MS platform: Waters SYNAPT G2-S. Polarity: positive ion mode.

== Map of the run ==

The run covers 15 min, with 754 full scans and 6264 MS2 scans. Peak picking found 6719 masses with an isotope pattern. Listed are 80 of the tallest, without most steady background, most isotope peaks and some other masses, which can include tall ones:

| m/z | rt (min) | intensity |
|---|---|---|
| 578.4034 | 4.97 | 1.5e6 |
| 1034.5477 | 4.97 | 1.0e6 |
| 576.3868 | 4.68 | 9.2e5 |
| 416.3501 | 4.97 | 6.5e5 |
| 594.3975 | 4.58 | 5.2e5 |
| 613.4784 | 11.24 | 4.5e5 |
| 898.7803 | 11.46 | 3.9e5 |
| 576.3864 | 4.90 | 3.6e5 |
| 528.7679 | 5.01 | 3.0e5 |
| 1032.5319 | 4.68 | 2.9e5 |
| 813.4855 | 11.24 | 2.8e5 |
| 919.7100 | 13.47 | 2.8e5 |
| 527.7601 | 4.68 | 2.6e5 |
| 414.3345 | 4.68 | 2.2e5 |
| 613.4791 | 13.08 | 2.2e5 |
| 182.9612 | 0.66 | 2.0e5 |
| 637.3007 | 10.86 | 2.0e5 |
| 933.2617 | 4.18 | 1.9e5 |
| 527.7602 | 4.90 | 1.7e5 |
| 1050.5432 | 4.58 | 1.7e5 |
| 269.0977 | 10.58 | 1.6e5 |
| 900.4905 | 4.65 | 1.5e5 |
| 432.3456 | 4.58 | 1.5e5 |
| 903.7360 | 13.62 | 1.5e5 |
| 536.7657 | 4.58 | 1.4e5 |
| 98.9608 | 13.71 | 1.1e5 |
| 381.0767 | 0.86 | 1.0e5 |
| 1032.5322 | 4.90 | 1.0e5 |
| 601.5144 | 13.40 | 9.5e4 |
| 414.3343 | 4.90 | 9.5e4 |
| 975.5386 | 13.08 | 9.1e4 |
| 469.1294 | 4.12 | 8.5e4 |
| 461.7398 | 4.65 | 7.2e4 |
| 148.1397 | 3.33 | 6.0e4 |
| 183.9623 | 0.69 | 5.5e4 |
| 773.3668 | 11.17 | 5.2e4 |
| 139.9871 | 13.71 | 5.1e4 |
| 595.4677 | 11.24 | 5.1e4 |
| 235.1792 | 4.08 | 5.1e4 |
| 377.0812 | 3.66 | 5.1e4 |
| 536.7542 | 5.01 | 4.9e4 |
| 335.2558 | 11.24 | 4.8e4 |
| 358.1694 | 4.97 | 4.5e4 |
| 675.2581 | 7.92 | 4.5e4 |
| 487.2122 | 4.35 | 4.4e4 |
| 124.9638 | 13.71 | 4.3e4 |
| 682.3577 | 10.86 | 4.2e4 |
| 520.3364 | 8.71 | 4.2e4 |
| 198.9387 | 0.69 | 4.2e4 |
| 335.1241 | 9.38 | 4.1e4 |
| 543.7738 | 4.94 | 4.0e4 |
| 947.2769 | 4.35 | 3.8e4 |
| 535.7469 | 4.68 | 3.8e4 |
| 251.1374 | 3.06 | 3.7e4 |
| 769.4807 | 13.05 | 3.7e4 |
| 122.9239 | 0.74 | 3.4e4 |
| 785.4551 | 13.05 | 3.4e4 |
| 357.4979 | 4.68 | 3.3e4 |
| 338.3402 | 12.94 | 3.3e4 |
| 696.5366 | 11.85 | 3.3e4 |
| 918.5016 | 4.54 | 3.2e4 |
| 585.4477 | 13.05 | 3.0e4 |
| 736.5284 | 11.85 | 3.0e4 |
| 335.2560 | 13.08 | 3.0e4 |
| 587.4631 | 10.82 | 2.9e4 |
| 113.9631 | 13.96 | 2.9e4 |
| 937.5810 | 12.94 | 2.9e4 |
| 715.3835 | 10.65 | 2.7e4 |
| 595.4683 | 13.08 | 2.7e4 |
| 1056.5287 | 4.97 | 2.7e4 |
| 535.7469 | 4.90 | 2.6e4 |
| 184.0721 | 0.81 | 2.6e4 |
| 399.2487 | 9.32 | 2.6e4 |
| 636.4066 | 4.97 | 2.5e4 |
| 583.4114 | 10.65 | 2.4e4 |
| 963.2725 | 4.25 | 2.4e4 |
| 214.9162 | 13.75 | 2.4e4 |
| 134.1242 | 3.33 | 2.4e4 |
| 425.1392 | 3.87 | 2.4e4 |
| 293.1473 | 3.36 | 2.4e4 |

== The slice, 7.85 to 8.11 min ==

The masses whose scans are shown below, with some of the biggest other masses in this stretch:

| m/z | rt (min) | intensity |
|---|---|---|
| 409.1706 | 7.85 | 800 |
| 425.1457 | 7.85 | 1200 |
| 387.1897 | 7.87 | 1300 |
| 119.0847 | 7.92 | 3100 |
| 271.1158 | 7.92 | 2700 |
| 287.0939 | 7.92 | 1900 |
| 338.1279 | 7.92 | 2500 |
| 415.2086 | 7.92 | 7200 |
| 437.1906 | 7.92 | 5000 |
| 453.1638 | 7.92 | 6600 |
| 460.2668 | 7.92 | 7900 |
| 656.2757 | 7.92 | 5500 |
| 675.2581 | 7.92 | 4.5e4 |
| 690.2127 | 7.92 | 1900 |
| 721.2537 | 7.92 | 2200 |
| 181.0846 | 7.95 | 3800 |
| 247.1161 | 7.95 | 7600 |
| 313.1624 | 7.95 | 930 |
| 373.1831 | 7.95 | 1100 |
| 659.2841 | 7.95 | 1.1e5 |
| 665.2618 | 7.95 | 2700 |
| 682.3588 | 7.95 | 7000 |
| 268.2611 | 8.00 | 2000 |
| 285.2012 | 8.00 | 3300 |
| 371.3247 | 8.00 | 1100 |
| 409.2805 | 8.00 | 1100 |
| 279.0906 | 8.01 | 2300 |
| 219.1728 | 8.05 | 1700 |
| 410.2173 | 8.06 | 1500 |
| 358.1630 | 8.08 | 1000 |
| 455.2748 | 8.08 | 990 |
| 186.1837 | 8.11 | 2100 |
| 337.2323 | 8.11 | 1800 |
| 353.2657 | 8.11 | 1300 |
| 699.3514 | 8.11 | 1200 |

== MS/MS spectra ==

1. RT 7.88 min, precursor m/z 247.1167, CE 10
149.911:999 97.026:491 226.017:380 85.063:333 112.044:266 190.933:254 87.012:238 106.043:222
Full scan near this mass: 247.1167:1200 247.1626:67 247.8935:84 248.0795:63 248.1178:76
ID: Ion formula C11H19O6+; adduct and structure open. This scan alone may not settle the call. Some main peaks are unassigned, so the spectrum may be mixed.

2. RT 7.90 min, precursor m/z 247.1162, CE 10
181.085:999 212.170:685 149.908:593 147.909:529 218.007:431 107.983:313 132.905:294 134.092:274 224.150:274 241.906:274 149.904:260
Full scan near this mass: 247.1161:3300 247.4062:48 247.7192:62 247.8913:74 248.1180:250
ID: Ion formula C11H19O6+; adduct and structure open. This scan alone may not settle the call. Some main peaks are unassigned, so the spectrum may be mixed.

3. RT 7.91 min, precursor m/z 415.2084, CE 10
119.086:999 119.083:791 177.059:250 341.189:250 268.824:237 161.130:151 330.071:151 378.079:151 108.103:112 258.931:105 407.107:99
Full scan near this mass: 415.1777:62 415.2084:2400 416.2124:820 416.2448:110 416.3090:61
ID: Ion formula probably C24H31O6+. This scan alone may not settle the call. Some main peaks are unassigned, so the spectrum may be mixed.

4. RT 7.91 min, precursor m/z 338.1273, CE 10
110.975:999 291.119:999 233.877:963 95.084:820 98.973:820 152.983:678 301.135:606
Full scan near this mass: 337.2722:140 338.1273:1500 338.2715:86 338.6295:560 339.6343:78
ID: Reads as multiply charged ion. This ion alone may not settle the call. Estimated probability 0.90.

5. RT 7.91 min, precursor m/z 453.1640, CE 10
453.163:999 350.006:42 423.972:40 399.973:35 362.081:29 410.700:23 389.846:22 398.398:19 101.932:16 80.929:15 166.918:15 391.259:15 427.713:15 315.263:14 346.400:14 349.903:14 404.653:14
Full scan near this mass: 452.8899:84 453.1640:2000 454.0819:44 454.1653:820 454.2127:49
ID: Appears at about the same time as scan 3, and together they fit one molecule, C24H30O6, as [M+H]+ there and [M+K]+ here. The ion is then C24H30KO6+.

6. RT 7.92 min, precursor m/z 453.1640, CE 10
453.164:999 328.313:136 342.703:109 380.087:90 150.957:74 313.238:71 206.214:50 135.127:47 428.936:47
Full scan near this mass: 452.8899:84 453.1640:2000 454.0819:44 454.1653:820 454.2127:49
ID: Appears at about the same time as scan 3, and together they fit one molecule, C24H30O6, as [M+H]+ there and [M+K]+ here. So this ion is probably C24H30KO6+.

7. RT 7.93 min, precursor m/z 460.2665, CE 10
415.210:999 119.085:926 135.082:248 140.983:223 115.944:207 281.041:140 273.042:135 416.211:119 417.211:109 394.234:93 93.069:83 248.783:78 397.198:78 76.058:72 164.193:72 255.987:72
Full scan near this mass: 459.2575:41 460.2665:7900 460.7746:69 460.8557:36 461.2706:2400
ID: Precursor loses C2H7N to 415.210. No formula scored well. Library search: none.

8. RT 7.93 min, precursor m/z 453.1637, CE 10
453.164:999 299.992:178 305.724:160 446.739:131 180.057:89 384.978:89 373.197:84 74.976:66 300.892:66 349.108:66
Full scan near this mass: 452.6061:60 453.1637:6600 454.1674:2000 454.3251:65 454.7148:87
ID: Appears at about the same time as scan 3, and the two masses fit one molecule, C24H30O6, as [M+H]+ there and [M+K]+ here. That would make the ion C24H30KO6+.

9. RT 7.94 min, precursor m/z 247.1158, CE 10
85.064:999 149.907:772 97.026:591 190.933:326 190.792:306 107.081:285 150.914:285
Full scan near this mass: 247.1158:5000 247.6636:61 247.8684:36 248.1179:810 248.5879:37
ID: Ion formula C11H19O6+; adduct and structure open. This scan alone may not settle the call. Some main peaks are unassigned, so the spectrum may be mixed.

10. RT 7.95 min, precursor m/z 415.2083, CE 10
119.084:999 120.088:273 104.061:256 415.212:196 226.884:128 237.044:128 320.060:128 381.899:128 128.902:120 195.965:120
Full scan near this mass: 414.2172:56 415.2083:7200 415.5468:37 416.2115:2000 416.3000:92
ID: Ion formula probably C24H31O6+. This scan alone may not settle the call. Estimated probability 0.70.
Annotated peaks: 415.212 = C24H31O6+ precursor; 119.084 = C9H11+; 104.061 = C8H8+•

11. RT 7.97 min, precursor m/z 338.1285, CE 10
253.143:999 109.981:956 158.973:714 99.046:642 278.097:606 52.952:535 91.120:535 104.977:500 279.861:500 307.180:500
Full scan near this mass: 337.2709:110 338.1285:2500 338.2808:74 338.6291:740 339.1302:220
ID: Reads as multiply charged ion. This ion alone may not settle the call. Estimated probability 0.90.

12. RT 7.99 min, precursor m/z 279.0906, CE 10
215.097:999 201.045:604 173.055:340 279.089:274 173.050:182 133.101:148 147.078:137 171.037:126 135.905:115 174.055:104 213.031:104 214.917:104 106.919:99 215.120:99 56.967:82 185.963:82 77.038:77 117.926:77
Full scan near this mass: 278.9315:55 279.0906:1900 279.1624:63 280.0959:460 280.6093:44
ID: Ion formula probably C18H16OP+.

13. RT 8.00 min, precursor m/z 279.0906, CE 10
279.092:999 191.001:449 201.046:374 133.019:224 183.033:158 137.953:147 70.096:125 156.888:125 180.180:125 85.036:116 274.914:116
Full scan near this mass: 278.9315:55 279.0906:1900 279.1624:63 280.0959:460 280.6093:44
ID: Ion formula probably C18H16OP+.

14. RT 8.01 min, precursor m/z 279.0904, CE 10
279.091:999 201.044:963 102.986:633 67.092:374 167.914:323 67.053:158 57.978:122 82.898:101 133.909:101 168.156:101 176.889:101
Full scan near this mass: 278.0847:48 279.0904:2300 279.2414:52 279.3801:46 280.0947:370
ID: Ion formula C18H16OP+; adduct and structure open. This scan alone may not settle the call. Some main peaks are unassigned, so the spectrum may be mixed.

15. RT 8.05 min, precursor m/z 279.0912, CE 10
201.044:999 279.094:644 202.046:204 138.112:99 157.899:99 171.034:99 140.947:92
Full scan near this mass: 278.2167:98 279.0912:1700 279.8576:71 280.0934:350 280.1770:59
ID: [M+H]+ of C18H15OP; a weak lead is Triphenylphosphine oxide, O=P(c1ccccc1)(c1ccccc1)c1ccccc1 or something close to it. Estimated probability 0.54.
Structure candidates for C18H15OP [M+H]+, most likely first: Triphenylphosphine oxide, O=P(c1ccccc1)(c1ccccc1)c1ccccc1: 36%; none of these: 64%
Annotated peaks: 279.094 = C18H16OP+ precursor; 201.044 = C12H10OP+ (C6H6 lost)

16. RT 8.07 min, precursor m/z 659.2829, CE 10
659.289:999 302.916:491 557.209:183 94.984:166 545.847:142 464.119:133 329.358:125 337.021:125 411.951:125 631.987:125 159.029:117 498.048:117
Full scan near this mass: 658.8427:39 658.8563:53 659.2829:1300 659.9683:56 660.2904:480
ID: Ion formula probably C29H48NaO15+. This scan alone may not settle the call.

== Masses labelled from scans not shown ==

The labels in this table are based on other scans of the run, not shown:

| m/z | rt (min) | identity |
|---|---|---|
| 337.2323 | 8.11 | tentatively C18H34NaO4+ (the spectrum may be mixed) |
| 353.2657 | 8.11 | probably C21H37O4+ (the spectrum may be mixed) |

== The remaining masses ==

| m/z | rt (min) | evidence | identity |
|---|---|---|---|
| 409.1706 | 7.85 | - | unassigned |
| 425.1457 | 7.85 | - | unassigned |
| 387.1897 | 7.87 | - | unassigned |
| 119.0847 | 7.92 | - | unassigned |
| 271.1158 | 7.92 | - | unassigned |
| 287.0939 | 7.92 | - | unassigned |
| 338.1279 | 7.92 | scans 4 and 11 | probably a multiply charged ion |
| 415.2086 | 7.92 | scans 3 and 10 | tentatively C24H31O6+ (the spectrum may be mixed), which with 437.1906 and 453.1638 fits [M+H]+ of C24H30O6 |
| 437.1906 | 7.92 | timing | probably [M+Na]+ of the molecule that gives 415.2086 (tentatively C24H30O6) |
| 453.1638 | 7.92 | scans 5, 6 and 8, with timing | probably [M+K]+ of the molecule that gives 415.2086 (tentatively C24H30O6) |
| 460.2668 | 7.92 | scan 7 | unassigned |
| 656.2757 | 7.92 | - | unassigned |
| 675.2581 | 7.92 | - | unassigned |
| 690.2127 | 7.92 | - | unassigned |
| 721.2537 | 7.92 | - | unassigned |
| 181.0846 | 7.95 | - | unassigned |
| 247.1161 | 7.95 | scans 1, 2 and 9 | probably C11H19O6+ (the spectrum may be mixed) |
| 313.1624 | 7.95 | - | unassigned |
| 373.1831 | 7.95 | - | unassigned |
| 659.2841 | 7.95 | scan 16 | tentatively C29H48NaO15+ |
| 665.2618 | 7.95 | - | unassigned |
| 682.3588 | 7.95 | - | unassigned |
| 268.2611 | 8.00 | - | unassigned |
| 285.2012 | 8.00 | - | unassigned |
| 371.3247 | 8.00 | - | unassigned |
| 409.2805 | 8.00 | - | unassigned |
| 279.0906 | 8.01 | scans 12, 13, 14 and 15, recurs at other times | tentatively Triphenylphosphine oxide or an isomer, C18H15OP [M+H]+, usually a lab contaminant (perhaps background, or a peak's tail) |
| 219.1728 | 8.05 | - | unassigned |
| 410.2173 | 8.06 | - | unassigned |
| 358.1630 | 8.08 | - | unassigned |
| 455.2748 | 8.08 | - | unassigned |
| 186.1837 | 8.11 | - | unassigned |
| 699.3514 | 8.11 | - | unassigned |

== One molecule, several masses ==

- At 7.92 min, 3 masses probably come from one molecule, C24H30O6: 415.2086 [M+H]+, 437.1906 [M+Na]+ and 453.1638 [M+K]+.